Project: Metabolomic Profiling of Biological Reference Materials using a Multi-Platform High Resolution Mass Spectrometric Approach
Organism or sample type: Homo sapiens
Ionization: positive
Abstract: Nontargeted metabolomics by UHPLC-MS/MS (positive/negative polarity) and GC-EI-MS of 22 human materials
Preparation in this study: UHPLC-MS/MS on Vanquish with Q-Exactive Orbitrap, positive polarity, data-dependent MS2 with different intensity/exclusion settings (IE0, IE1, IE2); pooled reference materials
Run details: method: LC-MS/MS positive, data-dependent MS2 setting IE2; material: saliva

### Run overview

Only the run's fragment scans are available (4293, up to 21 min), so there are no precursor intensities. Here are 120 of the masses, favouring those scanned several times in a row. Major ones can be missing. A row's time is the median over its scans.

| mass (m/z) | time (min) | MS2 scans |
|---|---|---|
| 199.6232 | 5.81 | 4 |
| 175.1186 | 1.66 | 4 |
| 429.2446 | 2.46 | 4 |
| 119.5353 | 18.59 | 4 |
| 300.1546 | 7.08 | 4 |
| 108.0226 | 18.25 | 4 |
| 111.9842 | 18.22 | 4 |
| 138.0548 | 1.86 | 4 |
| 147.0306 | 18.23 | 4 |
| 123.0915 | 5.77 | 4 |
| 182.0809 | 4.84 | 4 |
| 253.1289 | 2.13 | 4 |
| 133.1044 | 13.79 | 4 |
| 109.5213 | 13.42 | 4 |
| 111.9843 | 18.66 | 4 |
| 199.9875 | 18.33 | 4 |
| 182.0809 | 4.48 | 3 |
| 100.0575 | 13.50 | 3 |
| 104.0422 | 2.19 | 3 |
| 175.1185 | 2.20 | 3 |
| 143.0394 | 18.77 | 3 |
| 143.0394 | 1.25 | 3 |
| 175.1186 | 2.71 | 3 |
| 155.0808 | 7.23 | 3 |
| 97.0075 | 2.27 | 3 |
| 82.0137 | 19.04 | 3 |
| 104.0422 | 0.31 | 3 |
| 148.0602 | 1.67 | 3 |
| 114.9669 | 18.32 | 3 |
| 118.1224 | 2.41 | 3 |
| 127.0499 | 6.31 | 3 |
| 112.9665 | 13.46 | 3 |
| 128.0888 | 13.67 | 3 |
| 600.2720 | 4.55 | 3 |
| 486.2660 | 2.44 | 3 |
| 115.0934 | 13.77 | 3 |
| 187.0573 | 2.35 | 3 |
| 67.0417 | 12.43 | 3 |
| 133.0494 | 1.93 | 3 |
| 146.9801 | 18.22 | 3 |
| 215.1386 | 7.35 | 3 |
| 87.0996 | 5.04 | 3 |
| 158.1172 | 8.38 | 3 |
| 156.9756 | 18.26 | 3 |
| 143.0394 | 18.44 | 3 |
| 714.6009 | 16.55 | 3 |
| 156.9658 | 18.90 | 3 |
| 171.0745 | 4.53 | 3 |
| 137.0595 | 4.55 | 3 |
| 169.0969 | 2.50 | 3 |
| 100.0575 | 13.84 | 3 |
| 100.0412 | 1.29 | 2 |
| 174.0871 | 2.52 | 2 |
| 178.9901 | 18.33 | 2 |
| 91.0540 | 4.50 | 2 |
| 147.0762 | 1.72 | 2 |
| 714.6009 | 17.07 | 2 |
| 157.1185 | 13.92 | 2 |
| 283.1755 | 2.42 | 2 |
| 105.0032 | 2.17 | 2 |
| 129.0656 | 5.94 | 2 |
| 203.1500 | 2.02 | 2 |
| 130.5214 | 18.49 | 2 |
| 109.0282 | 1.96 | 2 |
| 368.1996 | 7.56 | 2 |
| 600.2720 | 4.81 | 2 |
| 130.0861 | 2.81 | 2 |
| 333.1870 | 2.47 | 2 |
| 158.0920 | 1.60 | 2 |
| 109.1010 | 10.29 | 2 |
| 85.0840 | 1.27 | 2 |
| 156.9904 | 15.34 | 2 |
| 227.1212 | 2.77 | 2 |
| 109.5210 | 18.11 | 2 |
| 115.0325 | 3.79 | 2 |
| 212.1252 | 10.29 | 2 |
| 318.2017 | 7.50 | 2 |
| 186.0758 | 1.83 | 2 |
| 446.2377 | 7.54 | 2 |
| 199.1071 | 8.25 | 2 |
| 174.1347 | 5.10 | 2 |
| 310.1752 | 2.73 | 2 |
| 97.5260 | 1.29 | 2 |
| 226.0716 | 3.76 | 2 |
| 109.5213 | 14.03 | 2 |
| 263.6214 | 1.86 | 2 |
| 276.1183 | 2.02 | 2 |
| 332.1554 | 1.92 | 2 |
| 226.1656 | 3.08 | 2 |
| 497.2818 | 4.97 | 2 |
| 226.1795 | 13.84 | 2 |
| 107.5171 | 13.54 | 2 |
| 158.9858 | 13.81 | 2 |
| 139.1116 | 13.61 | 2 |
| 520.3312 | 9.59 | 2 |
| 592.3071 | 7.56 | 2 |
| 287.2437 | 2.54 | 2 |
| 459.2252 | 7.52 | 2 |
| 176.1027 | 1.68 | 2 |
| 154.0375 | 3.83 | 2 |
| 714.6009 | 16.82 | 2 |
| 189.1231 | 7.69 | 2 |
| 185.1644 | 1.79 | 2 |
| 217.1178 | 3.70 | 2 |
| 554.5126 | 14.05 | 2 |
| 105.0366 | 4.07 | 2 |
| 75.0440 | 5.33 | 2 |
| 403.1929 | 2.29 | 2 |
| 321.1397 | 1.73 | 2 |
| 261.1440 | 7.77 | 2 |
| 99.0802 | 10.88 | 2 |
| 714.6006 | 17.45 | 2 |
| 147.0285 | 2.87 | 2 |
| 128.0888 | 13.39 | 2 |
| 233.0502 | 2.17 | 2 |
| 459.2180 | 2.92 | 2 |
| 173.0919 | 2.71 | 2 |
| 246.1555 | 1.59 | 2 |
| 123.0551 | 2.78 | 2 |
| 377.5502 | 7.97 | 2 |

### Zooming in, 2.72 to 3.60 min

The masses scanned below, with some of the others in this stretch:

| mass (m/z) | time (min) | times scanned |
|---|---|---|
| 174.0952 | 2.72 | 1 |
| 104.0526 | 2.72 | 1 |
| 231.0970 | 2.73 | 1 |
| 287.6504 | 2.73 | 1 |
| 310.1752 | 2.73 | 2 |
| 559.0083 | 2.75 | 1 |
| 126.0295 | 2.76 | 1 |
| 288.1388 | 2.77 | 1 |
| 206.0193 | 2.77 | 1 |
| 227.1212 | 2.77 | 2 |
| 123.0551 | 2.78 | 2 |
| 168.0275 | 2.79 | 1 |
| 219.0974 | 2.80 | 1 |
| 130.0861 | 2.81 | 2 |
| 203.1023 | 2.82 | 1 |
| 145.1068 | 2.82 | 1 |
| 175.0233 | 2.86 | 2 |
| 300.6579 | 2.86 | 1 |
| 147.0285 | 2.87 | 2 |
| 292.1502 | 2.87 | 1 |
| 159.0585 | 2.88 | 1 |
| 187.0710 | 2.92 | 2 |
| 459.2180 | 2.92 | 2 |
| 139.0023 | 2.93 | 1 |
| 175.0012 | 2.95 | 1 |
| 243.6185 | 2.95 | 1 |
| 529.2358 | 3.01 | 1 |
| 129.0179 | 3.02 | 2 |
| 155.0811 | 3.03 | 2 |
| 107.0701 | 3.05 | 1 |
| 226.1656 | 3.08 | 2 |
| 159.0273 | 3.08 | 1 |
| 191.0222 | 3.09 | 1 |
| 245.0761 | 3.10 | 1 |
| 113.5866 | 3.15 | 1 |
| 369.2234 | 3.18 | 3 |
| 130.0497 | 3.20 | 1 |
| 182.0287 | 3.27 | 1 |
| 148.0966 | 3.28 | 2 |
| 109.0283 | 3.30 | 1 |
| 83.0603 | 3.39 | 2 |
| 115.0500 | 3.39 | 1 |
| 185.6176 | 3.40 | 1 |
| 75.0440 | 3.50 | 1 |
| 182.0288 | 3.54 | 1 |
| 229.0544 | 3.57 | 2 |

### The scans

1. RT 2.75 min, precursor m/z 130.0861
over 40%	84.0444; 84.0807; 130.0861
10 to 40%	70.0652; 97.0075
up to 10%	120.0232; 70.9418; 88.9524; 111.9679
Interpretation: Ion formula C6H12NO2+; adduct and structure open.

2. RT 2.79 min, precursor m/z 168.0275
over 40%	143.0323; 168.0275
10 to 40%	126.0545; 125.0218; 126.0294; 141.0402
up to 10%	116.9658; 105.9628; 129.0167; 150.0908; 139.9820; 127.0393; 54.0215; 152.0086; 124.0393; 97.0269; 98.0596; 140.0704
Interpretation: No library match. No confident formula. Mass differences fit HNCO to 125.0218.

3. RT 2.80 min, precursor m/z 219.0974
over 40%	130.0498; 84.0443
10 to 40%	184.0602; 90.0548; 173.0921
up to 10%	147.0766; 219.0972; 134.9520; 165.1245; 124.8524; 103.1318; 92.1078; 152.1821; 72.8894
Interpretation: Ion C8H15N2O5+, likely [M+H]+ of C8H14N2O5; structure open.
Chance of each structure for C8H14N2O5 [M+H]+: 0.49 N-lactoylglutamine, CC(O)C(=O)NC(CCC(N)=O)C(=O)O; 0.51 something else

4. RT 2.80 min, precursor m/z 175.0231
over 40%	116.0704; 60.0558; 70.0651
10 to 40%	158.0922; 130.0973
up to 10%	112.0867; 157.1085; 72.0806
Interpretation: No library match. No confident formula.

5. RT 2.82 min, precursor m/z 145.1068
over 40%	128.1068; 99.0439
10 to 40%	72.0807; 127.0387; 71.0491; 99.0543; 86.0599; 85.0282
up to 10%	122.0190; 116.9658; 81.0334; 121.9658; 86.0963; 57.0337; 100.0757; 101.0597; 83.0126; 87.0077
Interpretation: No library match. No confident formula. Low-mass fragments fit 100.0757 C5H10NO+, 86.0599 C4H8NO+, 72.0807 C4H10N+.

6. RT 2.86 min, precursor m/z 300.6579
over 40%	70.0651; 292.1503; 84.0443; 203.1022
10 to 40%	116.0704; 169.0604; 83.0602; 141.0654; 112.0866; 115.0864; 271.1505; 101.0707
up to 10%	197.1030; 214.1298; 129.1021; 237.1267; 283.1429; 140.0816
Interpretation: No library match. No confident formula. Low-mass fragments fit 84.0443 C4H6NO+, 83.0602 C4H7N2+, 70.0651 C4H8N+.

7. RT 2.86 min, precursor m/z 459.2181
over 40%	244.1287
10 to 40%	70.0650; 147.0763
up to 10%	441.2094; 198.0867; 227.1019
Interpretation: Ion C18H31N6O8+, likely [M+H]+ of C18H30N6O8; structure open. Likely class: Polypeptides.
Chance of each structure for C18H30N6O8 [M+H]+: 0.14 NC(=O)CCC(N)C(=O)NC(CO)C(=O)N1CCCC1C(=O)NC(CCC(N)=O)C(=O)O (in silico); 0.86 something else

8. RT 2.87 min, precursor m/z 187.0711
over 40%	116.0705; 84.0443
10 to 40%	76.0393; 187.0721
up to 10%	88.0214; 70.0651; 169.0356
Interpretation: Ion C7H11N2O4+, likely [M+H]+ of C7H10N2O4; structure open. Likely class: Carboxylic acids and derivatives.

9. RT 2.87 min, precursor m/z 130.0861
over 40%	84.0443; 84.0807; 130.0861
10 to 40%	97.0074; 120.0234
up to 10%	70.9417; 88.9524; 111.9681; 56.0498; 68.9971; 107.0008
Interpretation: Ion formula C6H12NO2+; adduct and structure open. Likely class: Carboxylic acids and derivatives.

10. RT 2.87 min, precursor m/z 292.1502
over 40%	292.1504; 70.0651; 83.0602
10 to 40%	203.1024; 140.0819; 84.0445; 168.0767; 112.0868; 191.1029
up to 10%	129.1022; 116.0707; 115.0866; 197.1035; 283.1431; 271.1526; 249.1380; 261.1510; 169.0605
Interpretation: Ion C11H22N3O6+, likely [M+H]+ of C11H21N3O6; structure open. This scan alone may not settle the call.
Chance of each structure for C11H21N3O6 [M+H]+: 0.29 Ser-Val-Ser, CC(C)C(NC(=O)C(N)CO)C(=O)NC(CO)C(=O)O; 0.06 Val-Ser-Ser, CC(C)C(N)C(=O)NC(CO)C(=O)NC(CO)C(=O)O; 0.65 something else

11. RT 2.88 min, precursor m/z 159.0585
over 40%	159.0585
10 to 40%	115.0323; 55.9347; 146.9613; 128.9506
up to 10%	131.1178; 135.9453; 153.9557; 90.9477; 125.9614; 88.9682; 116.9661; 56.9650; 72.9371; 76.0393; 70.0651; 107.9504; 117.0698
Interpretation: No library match. No confident formula. Low-mass fragments fit 70.0651 C4H8N+.

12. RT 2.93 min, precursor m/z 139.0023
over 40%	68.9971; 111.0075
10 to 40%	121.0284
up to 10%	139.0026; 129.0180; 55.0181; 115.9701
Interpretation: Ion formula C6H3O4+; adduct and structure open. Another ion of the same compound would help confirm this.

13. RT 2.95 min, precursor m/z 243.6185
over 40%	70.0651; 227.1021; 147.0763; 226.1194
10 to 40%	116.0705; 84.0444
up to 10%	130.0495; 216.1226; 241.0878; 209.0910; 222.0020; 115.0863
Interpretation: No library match. No confident formula.

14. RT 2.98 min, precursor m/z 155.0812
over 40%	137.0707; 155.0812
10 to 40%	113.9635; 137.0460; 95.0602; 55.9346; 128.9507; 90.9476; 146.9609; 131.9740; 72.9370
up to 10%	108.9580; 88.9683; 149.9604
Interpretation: Ion C7H11N2O2+, likely [M+H]+ of C7H10N2O2; structure open.

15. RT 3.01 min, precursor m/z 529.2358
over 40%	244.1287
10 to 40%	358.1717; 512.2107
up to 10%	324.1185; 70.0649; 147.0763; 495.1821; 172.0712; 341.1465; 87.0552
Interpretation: Ion formula probably C20H33N8O9+.

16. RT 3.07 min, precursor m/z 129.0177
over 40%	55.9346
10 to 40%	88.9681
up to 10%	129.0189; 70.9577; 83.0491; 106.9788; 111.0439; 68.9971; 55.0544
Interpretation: Reads as inorganic or metal-containing ion.

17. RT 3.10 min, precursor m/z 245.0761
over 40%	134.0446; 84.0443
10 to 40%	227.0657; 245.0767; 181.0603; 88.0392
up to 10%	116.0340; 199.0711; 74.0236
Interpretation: [M+H]+ of C9H12N2O6; a weak lead is PyroGlu-Asp, O=C(O)CC(NC(=O)C1CCC(=O)N1)C(=O)O or something close to it.

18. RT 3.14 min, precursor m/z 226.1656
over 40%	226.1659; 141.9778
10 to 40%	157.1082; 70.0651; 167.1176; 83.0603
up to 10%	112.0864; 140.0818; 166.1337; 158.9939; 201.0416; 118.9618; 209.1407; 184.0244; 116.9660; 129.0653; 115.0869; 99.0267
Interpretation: Ion formula probably C10H20N5O+.
Chance of each structure for C10H19N5O [M+H]+: 0.16 NC(N)=NCCCC(N)C(=O)N1C=CCC1 (in silico); 0.84 something else

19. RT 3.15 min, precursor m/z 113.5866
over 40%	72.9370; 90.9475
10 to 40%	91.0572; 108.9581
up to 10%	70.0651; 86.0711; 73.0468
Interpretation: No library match. No confident formula.

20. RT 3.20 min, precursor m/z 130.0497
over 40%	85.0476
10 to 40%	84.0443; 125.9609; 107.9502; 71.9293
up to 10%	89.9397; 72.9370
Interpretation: Ion formula C5H8NO3+; adduct and structure open. Some main peaks are unassigned, so the spectrum may be mixed.

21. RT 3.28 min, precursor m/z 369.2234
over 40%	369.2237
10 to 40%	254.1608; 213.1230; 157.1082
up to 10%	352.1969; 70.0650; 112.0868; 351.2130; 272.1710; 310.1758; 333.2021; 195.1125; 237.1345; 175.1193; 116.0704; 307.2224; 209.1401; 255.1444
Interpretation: [M+H]+ of C16H28N6O4; probably H-arg-pro-pro-oh sulfate salt, NC(N)=NCCCC(N)C(=O)N1CCCC1C(=O)N1CCCC1C(=O)O or a near isomer.

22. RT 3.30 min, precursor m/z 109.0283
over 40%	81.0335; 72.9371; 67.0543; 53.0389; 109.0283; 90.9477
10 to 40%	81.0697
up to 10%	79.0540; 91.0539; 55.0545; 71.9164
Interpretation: Ion formula C6H5O2+; adduct and structure open.

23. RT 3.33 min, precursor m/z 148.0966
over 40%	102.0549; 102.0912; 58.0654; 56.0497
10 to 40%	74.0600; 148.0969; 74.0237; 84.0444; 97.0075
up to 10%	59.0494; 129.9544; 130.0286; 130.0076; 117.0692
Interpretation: Ion formula C6H14NO3+; adduct and structure open.

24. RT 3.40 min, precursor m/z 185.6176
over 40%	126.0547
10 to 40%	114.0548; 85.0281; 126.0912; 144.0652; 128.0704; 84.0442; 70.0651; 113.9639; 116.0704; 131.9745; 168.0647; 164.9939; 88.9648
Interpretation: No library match. No confident formula.

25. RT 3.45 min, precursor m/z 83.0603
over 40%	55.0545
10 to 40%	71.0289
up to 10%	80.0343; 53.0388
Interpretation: Ion C4H7N2+, likely [M+H]+ of C4H6N2; structure open.

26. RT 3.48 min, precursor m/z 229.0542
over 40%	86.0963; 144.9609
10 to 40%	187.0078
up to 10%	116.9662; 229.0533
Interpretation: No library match. No confident formula. Mass differences fit C3H6 to 187.0078.

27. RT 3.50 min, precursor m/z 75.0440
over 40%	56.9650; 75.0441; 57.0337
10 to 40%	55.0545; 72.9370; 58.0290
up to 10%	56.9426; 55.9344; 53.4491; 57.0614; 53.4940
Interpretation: Ion C3H7O2+, likely [M+H]+ of C3H6O2; structure open. Some main peaks are unassigned, so the spectrum may be mixed.

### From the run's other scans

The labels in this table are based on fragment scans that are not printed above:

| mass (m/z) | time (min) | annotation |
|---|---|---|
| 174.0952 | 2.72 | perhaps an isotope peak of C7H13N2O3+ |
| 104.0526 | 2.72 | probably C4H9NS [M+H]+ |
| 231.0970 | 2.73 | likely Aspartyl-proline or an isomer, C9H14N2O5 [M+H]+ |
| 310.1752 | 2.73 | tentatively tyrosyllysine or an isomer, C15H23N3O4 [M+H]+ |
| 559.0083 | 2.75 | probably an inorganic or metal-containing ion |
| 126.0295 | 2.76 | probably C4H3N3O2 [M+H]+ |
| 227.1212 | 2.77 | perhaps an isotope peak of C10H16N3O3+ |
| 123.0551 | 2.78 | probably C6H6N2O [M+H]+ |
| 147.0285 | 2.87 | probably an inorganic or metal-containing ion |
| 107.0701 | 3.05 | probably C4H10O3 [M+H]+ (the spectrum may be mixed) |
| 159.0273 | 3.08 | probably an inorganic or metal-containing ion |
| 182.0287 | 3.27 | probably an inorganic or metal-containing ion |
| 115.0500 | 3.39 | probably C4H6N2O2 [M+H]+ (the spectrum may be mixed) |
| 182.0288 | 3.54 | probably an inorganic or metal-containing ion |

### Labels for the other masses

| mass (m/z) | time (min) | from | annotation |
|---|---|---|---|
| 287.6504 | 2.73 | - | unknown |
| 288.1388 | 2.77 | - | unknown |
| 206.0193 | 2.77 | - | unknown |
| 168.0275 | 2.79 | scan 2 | unknown |
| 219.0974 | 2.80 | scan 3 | probably C8H14N2O5 [M+H]+ |
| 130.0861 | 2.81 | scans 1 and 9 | C6H12NO2+ |
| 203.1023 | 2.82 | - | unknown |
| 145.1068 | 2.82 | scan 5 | unknown |
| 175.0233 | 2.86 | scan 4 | unknown |
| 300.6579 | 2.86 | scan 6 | unknown |
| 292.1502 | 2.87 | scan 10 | probably C11H21N3O6 [M+H]+ |
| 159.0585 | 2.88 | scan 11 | unknown |
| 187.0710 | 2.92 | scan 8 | probably C7H10N2O4 [M+H]+ |
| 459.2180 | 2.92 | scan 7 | probably C18H30N6O8 [M+H]+ |
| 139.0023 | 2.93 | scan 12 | probably C6H3O4+ |
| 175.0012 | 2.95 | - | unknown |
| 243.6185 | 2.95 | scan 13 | unknown |
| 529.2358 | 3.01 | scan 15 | tentatively C20H33N8O9+ |
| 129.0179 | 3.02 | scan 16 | probably an inorganic or metal-containing ion |
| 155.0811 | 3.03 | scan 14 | probably C7H10N2O2 [M+H]+ |
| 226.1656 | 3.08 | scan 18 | tentatively C10H20N5O+ |
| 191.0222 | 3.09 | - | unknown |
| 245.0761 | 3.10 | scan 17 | tentatively PyroGlu-Asp or an isomer, C9H12N2O6 [M+H]+ |
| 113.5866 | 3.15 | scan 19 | unknown |
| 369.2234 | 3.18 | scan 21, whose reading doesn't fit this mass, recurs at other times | unknown (perhaps background, or a peak's tail) |
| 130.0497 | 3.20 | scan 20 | probably C5H8NO3+ (the spectrum may be mixed) |
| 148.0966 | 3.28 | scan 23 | C6H14NO3+ |
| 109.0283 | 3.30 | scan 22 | probably C6H5O2+ |
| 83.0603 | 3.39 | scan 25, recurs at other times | probably C4H6N2 [M+H]+ (perhaps background, or a peak's tail) |
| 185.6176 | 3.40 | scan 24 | unknown |
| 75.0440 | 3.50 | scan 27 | probably C3H6O2 [M+H]+ (the spectrum may be mixed) |
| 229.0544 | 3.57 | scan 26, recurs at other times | unknown (perhaps background, or a peak's tail) |